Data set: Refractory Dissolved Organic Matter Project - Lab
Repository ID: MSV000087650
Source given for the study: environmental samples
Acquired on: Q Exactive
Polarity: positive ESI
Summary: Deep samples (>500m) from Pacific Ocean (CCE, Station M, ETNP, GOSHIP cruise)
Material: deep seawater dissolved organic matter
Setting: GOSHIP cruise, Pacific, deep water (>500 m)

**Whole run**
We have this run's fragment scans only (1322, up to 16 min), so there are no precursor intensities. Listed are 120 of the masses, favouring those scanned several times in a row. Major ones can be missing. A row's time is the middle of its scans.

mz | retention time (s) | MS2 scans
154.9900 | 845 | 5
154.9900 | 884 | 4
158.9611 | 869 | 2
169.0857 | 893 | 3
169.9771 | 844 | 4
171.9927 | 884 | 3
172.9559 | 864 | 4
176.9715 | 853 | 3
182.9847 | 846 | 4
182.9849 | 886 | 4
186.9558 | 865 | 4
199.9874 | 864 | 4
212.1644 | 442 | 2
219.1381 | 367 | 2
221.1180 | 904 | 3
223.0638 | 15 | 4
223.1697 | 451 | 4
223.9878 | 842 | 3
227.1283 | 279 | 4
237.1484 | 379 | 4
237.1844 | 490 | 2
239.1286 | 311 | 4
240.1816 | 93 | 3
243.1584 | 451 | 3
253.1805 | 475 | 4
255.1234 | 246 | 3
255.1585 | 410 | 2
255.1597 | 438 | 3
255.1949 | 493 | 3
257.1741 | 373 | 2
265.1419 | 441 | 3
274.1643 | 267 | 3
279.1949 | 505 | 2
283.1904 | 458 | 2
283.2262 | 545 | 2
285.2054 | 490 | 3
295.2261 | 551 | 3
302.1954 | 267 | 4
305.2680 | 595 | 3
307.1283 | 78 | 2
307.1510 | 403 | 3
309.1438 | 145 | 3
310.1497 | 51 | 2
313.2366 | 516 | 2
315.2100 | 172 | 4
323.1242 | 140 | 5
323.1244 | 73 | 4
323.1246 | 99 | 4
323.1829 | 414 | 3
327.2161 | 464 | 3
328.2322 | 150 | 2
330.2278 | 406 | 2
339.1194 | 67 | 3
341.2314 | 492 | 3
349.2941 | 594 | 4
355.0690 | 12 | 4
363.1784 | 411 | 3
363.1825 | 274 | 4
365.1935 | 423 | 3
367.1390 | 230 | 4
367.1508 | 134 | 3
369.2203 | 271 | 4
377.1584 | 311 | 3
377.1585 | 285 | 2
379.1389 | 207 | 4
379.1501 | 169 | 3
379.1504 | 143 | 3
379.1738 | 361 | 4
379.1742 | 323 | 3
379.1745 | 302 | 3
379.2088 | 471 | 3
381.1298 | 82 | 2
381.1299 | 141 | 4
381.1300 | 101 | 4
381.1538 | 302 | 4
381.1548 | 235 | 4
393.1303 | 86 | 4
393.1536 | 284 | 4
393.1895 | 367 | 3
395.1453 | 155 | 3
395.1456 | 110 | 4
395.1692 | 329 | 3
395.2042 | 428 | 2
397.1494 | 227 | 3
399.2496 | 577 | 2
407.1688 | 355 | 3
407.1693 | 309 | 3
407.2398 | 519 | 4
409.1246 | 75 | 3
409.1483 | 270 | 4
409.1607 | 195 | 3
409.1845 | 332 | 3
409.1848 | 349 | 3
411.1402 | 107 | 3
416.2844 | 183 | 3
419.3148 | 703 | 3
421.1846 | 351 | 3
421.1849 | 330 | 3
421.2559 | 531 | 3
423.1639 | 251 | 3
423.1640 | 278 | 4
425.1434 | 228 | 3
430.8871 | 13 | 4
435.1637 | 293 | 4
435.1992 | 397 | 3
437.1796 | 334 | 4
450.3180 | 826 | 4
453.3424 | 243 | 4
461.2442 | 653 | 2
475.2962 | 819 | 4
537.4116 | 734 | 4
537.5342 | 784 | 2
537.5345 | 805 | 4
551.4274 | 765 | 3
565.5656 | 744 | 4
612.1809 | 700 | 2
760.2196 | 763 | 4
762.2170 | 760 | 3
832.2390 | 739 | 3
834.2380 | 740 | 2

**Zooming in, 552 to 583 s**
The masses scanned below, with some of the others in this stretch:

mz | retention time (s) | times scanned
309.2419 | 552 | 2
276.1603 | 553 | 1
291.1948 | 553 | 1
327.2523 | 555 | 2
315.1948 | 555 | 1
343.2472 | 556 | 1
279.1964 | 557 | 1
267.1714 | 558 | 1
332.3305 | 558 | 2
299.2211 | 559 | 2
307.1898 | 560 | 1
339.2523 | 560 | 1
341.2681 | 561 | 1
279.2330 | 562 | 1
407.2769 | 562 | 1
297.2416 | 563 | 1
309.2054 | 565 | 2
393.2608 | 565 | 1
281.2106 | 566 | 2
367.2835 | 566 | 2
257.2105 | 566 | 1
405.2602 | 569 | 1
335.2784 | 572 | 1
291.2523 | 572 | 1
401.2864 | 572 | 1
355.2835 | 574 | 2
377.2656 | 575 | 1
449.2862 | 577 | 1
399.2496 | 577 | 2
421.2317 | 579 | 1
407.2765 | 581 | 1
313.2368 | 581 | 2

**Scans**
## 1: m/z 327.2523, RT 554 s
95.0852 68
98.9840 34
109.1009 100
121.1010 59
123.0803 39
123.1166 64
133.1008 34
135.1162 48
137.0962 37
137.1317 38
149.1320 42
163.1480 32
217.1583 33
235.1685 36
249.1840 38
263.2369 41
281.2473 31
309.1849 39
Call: Likely formula C19H34O4 ([M+H]+, ion C19H35O4+). (p = 0.93).
Peaks: 95.0852 C7H11+; 109.1009 C8H13+; 121.1010 C9H13+; 123.0803 C8H11O+; 123.1166 C9H15+; 133.1008 C10H13+; 135.1162 C10H15+; 137.0962 C9H13O+; 137.1317 C10H17+; 149.1320 C11H17+; 163.1480 C12H19+; 249.1840 C16H25O2+; 281.2473 C18H33O2+ loss of CH2O2

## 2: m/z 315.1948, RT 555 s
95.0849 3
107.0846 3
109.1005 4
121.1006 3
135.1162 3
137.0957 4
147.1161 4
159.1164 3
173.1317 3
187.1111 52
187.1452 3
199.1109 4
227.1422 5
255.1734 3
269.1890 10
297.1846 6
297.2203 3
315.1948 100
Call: Ion formula C20H27O3+; adduct and structure open. (p = 1.00). Likely class: Prenol lipids.
Peaks: 95.0849 C7H11+; 107.0846 C8H11+; 109.1005 C8H13+; 121.1006 C9H13+; 135.1162 C10H15+; 137.0957 C9H13O+; 147.1161 C11H15+; 159.1164 C12H15+; 173.1317 C13H17+; 187.1111 C13H15O+; 199.1109 C14H15O+; 227.1422 C16H19O+ loss of C4H8O2; 255.1734 C18H23O+ loss of C2H4O2; 269.1890 C19H25O+ loss of CH2O2; 297.1846 C20H25O2+ loss of H2O; 315.1948 C20H27O3+ (precursor)

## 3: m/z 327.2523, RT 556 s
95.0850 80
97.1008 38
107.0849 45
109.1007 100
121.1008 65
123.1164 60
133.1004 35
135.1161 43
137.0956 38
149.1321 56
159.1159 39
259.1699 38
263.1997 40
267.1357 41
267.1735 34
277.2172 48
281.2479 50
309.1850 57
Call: Likely formula C19H34O4 ([M+H]+, ion C19H35O4+). (p = 0.92).
Peaks: 95.0850 C7H11+; 97.1008 C7H13+; 107.0849 C8H11+; 109.1007 C8H13+; 121.1008 C9H13+; 123.1164 C9H15+; 133.1004 C10H13+; 135.1161 C10H15+; 137.0956 C9H13O+; 149.1321 C11H17+; 159.1159 C12H15+; 263.1997 C17H27O2+

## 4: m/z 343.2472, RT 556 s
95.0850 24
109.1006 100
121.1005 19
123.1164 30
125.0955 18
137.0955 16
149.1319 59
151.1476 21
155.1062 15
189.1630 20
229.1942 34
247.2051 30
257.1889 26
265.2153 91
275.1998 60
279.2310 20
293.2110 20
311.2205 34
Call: Likely formula C19H34O5 ([M+H]+, ion C19H35O5+). (p = 0.95).
Peaks: 95.0850 C7H11+; 109.1006 C8H13+; 121.1005 C9H13+; 123.1164 C9H15+; 125.0955 C8H13O+; 137.0955 C9H13O+; 149.1319 C11H17+; 151.1476 C11H19+; 155.1062 C9H15O2+; 229.1942 C17H25+; 247.2051 C17H27O+; 257.1889 C18H25O+; 265.2153 C17H29O2+ loss of C2H6O3; 275.1998 C18H27O2+; 279.2310 C18H31O2+ loss of CH2O2 + H2O; 311.2205 C18H31O4+ loss of CH4O

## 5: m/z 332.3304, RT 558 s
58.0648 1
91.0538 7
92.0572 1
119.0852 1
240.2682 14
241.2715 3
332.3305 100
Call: [M]+ of C23H42N: Benzyl-dimethyl-tetradecylammonium, CCCCCCCCCCCCCC[N+](C)(C)Cc1ccccc1, or an isomer much like it. (p = 0.97). Likely class: Benzene and substituted derivatives.
Peaks: 58.0648 C3H8N+; 91.0538 C7H7+; 240.2682 C16H34N+ loss of C7H8; 332.3305 C23H42N+ (precursor)

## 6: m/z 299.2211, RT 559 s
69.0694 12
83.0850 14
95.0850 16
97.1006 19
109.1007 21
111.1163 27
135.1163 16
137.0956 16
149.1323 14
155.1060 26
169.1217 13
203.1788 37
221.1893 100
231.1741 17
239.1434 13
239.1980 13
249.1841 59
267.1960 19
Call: A weak lead: FA 16:2;O2 methyl ester, C17H30O4, [M+H]+. (p = 0.53).
Peaks: 69.0694 C5H9+; 83.0850 C6H11+; 95.0850 C7H11+; 97.1006 C7H13+; 109.1007 C8H13+; 111.1163 C8H15+; 135.1163 C10H15+; 137.0956 C9H13O+; 149.1323 C11H17+; 155.1060 C9H15O2+; 169.1217 C10H17O2+; 203.1788 C15H23+; 221.1893 C15H25O+ loss of C2H6O3; 231.1741 C16H23O+; 249.1841 C16H25O2+

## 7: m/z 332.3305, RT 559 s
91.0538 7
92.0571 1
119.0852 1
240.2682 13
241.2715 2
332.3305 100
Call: [M]+ of C23H42N: Benzyl-dimethyl-tetradecylammonium, CCCCCCCCCCCCCC[N+](C)(C)Cc1ccccc1, or an isomer much like it. (p = 0.97). Likely class: Benzene and substituted derivatives.
Peaks: 91.0538 C7H7+; 119.0852 C9H11+; 240.2682 C16H34N+ loss of C7H8; 332.3305 C23H42N+ (precursor)

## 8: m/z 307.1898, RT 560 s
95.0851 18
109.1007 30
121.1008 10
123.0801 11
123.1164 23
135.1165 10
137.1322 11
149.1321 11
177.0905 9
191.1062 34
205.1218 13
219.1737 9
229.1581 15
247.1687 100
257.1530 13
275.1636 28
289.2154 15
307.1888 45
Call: Ion formula C18H27O4+; adduct and structure open. (p = 0.99).
Peaks: 95.0851 C7H11+; 109.1007 C8H13+; 121.1008 C9H13+; 123.0801 C8H11O+; 123.1164 C9H15+; 135.1165 C10H15+; 137.1322 C10H17+; 149.1321 C11H17+; 177.0905 C11H13O2+; 191.1062 C12H15O2+; 205.1218 C13H17O2+; 219.1737 C15H23O+ loss of C3H4O3; 229.1581 C16H21O+ loss of C2H6O3; 247.1687 C16H23O2+ loss of C2H4O2; 257.1530 C17H21O2+; 275.1636 C17H23O3+ loss of CH4O; 307.1888 C18H27O4+ (precursor)

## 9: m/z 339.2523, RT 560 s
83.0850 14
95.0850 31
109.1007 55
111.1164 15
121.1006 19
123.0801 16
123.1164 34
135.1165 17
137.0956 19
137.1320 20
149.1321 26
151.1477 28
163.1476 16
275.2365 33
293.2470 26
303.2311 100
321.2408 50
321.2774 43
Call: Ion formula C20H35O4+; adduct and structure open. (p = 1.00).
Peaks: 83.0850 C6H11+; 95.0850 C7H11+; 109.1007 C8H13+; 111.1164 C8H15+; 121.1006 C9H13+; 123.0801 C8H11O+; 123.1164 C9H15+; 135.1165 C10H15+; 137.0956 C9H13O+; 137.1320 C10H17+; 149.1321 C11H17+; 151.1477 C11H19+; 163.1476 C12H19+; 275.2365 C19H31O+ loss of CH2O2 + H2O; 293.2470 C19H33O2+ loss of CH2O2; 303.2311 C20H31O2+ loss of 2 H2O; 321.2408 C20H33O3+ loss of H2O

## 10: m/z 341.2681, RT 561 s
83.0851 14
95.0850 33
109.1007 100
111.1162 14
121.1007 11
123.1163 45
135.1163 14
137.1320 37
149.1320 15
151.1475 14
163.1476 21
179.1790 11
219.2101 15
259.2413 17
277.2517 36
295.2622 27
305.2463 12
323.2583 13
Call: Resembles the [M+H-H2O]+ spectrum of bempedoic acid (CC(C)(CCCCCC(O)CCCCCC(C)(C)C(=O)O)C(=O)O, m/z 327.2530); the precursor differs by +CH2. Ion formula C20H37O4+. Probably one more CH2 (methylated form or homolog); the site is not known. The formula is firmer than the structure.
Peaks: 83.0851 C6H11+; 95.0850 C7H11+; 109.1007 C8H13+; 111.1162 C8H15+; 121.1007 C9H13+; 123.1163 C9H15+; 135.1163 C10H15+; 137.1320 C10H17+; 149.1320 C11H17+; 151.1475 C11H19+; 163.1476 C12H19+; 179.1790 C13H23+; 259.2413 C19H31+; 277.2517 C19H33O+ loss of CH2O2 + H2O; 295.2622 C19H35O2+ loss of CH2O2; 305.2463 C20H33O2+ loss of 2 H2O

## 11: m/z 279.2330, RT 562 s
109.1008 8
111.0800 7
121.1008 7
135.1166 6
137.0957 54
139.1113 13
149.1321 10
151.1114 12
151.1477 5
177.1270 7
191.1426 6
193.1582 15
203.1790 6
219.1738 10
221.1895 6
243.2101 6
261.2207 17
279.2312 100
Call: By mass alone: 151.1477 C11H19+, 151.1114 C10H15O+, 149.1321 C11H17+, 139.1113 C9H15O+, 137.0957 C9H13O+, 135.1166 C10H15+, 121.1008 C9H13+, 111.0800 C7H11O+, 109.1008 C8H13+.

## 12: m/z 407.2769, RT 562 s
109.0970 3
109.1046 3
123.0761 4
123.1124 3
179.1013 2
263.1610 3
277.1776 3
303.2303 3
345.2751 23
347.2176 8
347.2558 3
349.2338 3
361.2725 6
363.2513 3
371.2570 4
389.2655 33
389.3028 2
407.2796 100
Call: Precursor loses H2O to 389.2655, C2H4O2 to 347.2558. Tentative formulas, best first: C23H36N4NaO+ 0.09.

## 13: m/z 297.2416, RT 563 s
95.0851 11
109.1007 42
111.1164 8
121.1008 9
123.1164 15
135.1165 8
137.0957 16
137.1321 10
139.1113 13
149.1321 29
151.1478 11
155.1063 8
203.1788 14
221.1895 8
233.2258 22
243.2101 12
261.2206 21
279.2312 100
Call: Likely formula C18H32O3 ([M+H]+, ion C18H33O3+). (p = 0.77).
Peaks: 95.0851 C7H11+; 109.1007 C8H13+; 111.1164 C8H15+; 121.1008 C9H13+; 123.1164 C9H15+; 135.1165 C10H15+; 137.0957 C9H13O+; 137.1321 C10H17+; 139.1113 C9H15O+; 149.1321 C11H17+; 151.1478 C11H19+; 155.1063 C9H15O2+; 203.1788 C15H23+; 221.1895 C15H25O+ loss of C3H8O2; 233.2258 C17H29+ loss of CH2O2 + H2O; 243.2101 C18H27+ loss of 3 H2O; 261.2206 C18H29O+ loss of 2 H2O; 279.2312 C18H31O2+ loss of H2O

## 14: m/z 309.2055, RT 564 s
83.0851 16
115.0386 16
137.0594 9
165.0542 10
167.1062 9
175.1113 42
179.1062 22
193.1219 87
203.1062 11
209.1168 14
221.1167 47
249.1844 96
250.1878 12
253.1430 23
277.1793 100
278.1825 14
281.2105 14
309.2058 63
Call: Likely formula C18H28O4 ([M+H]+, ion C18H29O4+). (p = 0.75).
Peaks: 83.0851 C6H11+; 115.0386 C5H7O3+; 137.0594 C8H9O2+; 165.0542 C9H9O3+; 167.1062 C10H15O2+; 175.1113 C12H15O+; 179.1062 C11H15O2+; 193.1219 C12H17O2+; 209.1168 C12H17O3+; 221.1167 C13H17O3+ loss of C5H12O; 249.1844 C16H25O2+ loss of C2H4O2; 253.1430 C14H21O4+ loss of C4H8; 277.1793 C17H25O3+ loss of CH4O; 281.2105 C17H29O3+ loss of CO; 309.2058 C18H29O4+ (precursor)

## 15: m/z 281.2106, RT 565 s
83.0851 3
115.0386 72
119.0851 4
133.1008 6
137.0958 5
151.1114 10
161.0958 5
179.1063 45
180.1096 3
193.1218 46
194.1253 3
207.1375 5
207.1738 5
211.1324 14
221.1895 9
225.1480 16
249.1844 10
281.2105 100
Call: Ion formula C17H29O3+; adduct and structure open. (p = 0.96).
Peaks: 83.0851 C6H11+; 115.0386 C5H7O3+; 119.0851 C9H11+; 133.1008 C10H13+; 137.0958 C9H13O+; 151.1114 C10H15O+; 179.1063 C11H15O2+; 193.1218 C12H17O2+ loss of C5H12O; 207.1375 C13H19O2+ loss of C4H10O; 207.1738 C14H23O+ loss of C3H6O2; 211.1324 C12H19O3+ loss of C5H10; 221.1895 C15H25O+ loss of C2H4O2; 225.1480 C13H21O3+ loss of C4H8; 249.1844 C16H25O2+ loss of CH4O; 281.2105 C17H29O3+ (precursor)

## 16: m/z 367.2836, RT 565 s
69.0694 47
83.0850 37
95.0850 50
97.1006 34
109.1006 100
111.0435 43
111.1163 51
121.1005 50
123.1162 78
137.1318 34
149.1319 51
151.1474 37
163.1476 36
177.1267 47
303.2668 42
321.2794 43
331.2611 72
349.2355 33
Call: Ion formula C22H39O4+; adduct and structure open. (p = 0.98).
Peaks: 69.0694 C5H9+; 83.0850 C6H11+; 95.0850 C7H11+; 97.1006 C7H13+; 109.1006 C8H13+; 111.0435 C6H7O2+; 111.1163 C8H15+; 121.1005 C9H13+; 123.1162 C9H15+; 137.1318 C10H17+; 149.1319 C11H17+; 151.1474 C11H19+; 163.1476 C12H19+; 177.1267 C12H17O+; 303.2668 C21H35O+ loss of CH2O2 + H2O; 331.2611 C22H35O2+ loss of 2 H2O

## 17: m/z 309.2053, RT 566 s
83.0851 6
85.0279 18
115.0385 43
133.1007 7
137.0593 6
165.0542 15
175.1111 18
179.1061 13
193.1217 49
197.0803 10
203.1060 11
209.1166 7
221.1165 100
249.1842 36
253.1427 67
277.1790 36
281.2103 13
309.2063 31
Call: Ion formula C18H29O4+; adduct and structure open. (p = 0.99).
Peaks: 83.0851 C6H11+; 85.0279 C4H5O2+; 115.0385 C5H7O3+; 133.1007 C10H13+; 137.0593 C8H9O2+; 165.0542 C9H9O3+; 175.1111 C12H15O+; 179.1061 C11H15O2+; 193.1217 C12H17O2+; 197.0803 C10H13O4+; 209.1166 C12H17O3+; 221.1165 C13H17O3+ loss of C5H12O; 249.1842 C16H25O2+ loss of C2H4O2; 253.1427 C14H21O4+ loss of C4H8; 277.1790 C17H25O3+ loss of CH4O; 281.2103 C17H29O3+ loss of CO; 309.2063 C18H29O4+ (precursor)

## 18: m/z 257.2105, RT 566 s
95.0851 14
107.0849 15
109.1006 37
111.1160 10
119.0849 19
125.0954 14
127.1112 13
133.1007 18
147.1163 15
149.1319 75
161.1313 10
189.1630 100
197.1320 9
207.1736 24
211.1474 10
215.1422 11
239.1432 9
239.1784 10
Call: Likely formula C15H28O3 ([M+H]+, ion C15H29O3+). (p = 0.79).
Peaks: 95.0851 C7H11+; 107.0849 C8H11+; 109.1006 C8H13+; 111.1160 C8H15+; 119.0849 C9H11+; 125.0954 C8H13O+; 127.1112 C8H15O+; 133.1007 C10H13+; 161.1313 C12H17+; 189.1630 C14H21+; 207.1736 C14H23O+

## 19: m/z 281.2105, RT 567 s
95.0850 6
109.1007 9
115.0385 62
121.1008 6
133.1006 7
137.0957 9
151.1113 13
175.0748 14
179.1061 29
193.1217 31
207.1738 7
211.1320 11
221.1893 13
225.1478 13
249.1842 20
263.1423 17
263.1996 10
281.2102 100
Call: Ion formula C17H29O3+; adduct and structure open. (p = 0.96).
Peaks: 95.0850 C7H11+; 109.1007 C8H13+; 115.0385 C5H7O3+; 121.1008 C9H13+; 133.1006 C10H13+; 137.0957 C9H13O+; 151.1113 C10H15O+; 179.1061 C11H15O2+; 193.1217 C12H17O2+ loss of C5H12O; 207.1738 C14H23O+ loss of C3H6O2; 211.1320 C12H19O3+ loss of C5H10; 221.1893 C15H25O+ loss of C2H4O2; 225.1478 C13H21O3+ loss of C4H8; 249.1842 C16H25O2+ loss of CH4O; 263.1996 C17H27O2+ loss of H2O; 281.2102 C17H29O3+ (precursor)

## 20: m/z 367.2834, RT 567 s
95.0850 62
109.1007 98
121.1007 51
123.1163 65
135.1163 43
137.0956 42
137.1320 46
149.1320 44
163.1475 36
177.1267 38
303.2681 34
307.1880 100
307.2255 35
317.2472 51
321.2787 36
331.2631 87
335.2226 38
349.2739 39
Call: Ion formula C22H39O4+; adduct and structure open. (p = 0.98).
Peaks: 95.0850 C7H11+; 109.1007 C8H13+; 121.1007 C9H13+; 123.1163 C9H15+; 135.1163 C10H15+; 137.0956 C9H13O+; 137.1320 C10H17+; 149.1320 C11H17+; 163.1475 C12H19+; 177.1267 C12H17O+; 307.2255 C19H31O3+ loss of C3H8O; 317.2472 C21H33O2+

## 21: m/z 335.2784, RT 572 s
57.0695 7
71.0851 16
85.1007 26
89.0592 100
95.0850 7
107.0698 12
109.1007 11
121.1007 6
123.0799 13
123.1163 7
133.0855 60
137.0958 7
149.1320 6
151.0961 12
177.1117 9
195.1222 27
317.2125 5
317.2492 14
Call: Likely formula C18H38O5 ([M+H]+, ion C18H39O5+). (p = 0.94). Likely class: Organooxygen compounds.
Peaks: 57.0695 C4H9+; 71.0851 C5H11+; 85.1007 C6H13+; 95.0850 C7H11+; 107.0698 C4H11O3+; 109.1007 C8H13+; 121.1007 C9H13+; 123.0799 C8H11O+; 123.1163 C9H15+; 137.0958 C9H13O+; 149.1320 C11H17+; 151.0961 C6H15O4+; 195.1222 C8H19O5+

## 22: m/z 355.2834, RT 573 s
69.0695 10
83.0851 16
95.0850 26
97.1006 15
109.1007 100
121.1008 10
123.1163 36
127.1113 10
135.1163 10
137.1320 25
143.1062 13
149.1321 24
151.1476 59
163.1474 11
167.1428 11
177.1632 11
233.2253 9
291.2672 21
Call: Likely formula C21H38O4 ([M+H]+, ion C21H39O4+). (p = 0.81).
Peaks: 69.0695 C5H9+; 83.0851 C6H11+; 95.0850 C7H11+; 97.1006 C7H13+; 109.1007 C8H13+; 121.1008 C9H13+; 123.1163 C9H15+; 127.1113 C8H15O+; 135.1163 C10H15+; 137.1320 C10H17+; 143.1062 C8H15O2+; 149.1321 C11H17+; 151.1476 C11H19+; 163.1474 C12H19+; 167.1428 C11H19O+; 177.1632 C13H21+; 233.2253 C17H29+; 291.2672 C20H35O+ loss of CH2O2 + H2O

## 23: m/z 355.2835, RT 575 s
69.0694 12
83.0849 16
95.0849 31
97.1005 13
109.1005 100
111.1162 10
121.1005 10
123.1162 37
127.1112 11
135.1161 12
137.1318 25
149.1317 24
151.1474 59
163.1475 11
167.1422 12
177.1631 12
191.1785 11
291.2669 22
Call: Likely formula C21H38O4 ([M+H]+, ion C21H39O4+). (p = 0.81).
Peaks: 69.0694 C5H9+; 83.0849 C6H11+; 95.0849 C7H11+; 97.1005 C7H13+; 109.1005 C8H13+; 111.1162 C8H15+; 121.1005 C9H13+; 123.1162 C9H15+; 127.1112 C8H15O+; 135.1161 C10H15+; 137.1318 C10H17+; 149.1317 C11H17+; 151.1474 C11H19+; 163.1475 C12H19+; 167.1422 C11H19O+; 177.1631 C13H21+; 191.1785 C14H23+; 291.2669 C20H35O+ loss of CH2O2 + H2O

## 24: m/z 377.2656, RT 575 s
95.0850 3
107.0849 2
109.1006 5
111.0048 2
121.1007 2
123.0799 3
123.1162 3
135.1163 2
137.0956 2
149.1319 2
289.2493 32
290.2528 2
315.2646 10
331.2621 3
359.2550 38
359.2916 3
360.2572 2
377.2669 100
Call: Appears at about the same time as scan 22, and together they fit one molecule, C21H38O4, as [M+H]+ there and [M+Na]+ here. Going by this scan only: Precursor loses H2O to 359.2550. By mass alone: 149.1319 C11H17+, 137.0956 C9H13O+, 135.1163 C10H15+, 123.1162 C9H15+, 123.0799 C8H11O+, 121.1007 C9H13+, 109.1006 C8H13+, 95.0850 C7H11+. Tentative formulas, best first: C21H38NaO4+ 0.50. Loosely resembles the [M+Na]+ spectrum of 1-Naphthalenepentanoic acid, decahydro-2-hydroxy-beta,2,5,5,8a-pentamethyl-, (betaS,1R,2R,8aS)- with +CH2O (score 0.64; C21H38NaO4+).

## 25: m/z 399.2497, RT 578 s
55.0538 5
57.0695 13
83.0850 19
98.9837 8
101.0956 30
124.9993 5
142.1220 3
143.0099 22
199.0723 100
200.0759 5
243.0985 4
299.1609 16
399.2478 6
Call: Putatively Tri(butoxyethyl)phosphate (C18H39O7P, [M+H]+): O(CCOCCCC)P(=O)(OCCOCCCC)OCCOCCCC. (Organic acids and derivatives > Organic phosphoric acids and derivatives).
Peaks: 57.0695 C4H9+; 83.0850 C6H11+; 98.9837 H4O4P+; 101.0956 C6H13O+; 124.9993 C2H6O4P+; 143.0099 C2H8O5P+; 199.0723 C6H16O5P+; 243.0985 C8H20O6P+; 299.1609 C12H28O6P+; 399.2478 C18H40O7P+ (precursor)

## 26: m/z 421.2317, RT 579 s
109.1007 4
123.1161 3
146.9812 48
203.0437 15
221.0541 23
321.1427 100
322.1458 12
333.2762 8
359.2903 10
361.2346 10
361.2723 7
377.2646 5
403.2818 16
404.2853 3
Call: Comes out with scan 25, and the two masses fit one molecule, C18H39O7P, as [M+H]+ there and [M+Na]+ here. Tentative: Tri(butoxyethyl)phosphate (C18H39O7P, [M+Na]+), CCCCOCCOP(=O)(OCCOCCCC)OCCOCCCC, or a close isomer. Class: Organic acids and derivatives / Organic phosphoric acids and derivatives.
Peaks: 146.9812 C2H5NaO4P+; 203.0437 C6H13NaO4P+; 221.0541 C6H15NaO5P+; 321.1427 C12H27NaO6P+

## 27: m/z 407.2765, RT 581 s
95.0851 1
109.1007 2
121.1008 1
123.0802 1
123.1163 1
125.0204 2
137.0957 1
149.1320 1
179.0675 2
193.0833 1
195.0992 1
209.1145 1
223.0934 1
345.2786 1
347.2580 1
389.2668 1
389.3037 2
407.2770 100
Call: By mass alone: 149.1320 C11H17+, 137.0957 C9H13O+, 123.1163 C9H15+, 123.0802 C8H11O+, 121.1008 C9H13+, 109.1007 C8H13+, 95.0851 C7H11+.

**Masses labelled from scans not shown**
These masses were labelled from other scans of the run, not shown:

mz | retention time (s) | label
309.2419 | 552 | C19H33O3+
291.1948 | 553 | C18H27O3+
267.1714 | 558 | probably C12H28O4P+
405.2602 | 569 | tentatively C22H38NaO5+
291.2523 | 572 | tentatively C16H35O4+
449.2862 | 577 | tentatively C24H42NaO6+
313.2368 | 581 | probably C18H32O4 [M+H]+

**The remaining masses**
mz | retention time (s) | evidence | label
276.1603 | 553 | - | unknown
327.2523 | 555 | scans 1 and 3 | probably C19H34O4 [M+H]+
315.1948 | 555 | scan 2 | C20H27O3+
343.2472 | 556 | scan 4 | probably C19H34O5 [M+H]+
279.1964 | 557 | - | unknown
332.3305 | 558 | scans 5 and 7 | Benzyl-dimethyl-tetradecylammonium or an isomer, C23H42N [M]+, usually a lab contaminant
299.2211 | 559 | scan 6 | tentatively FA 16:2;O2 methyl ester, C17H30O4 [M+H]+
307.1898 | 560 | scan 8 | C18H27O4+
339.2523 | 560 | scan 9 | C20H35O4+
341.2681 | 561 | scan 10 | C20H37O4+
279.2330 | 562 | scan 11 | unknown
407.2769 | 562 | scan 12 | unknown
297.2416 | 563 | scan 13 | probably C18H32O3 [M+H]+
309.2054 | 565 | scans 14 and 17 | probably C18H28O4 [M+H]+
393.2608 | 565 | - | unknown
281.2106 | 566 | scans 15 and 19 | C17H29O3+
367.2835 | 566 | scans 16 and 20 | C22H39O4+
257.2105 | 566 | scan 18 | probably C15H28O3 [M+H]+
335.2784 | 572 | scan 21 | probably C18H38O5 [M+H]+
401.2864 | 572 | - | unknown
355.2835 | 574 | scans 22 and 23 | probably C21H38O4 [M+H]+
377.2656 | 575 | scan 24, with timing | probably [M+Na]+ of the molecule that gives 355.2835 (C21H38O4)
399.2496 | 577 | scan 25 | putatively Tri(butoxyethyl)phosphate, C18H39O7P [M+H]+, usually a lab contaminant
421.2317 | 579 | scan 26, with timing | probably [M+Na]+ of the molecule that gives 399.2496 (putatively Tri(butoxyethyl)phosphate), usually a lab contaminant
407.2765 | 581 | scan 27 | unknown

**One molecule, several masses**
- At 574 s, 2 masses probably come from one molecule, C21H38O4: 355.2835 [M+H]+ and 377.2656 [M+Na]+.
- At 577 s, 2 masses probably come from one molecule, putatively Tri(butoxyethyl)phosphate (C18H39O7P), usually a lab contaminant: 399.2496 [M+H]+ and 421.2317 [M+Na]+.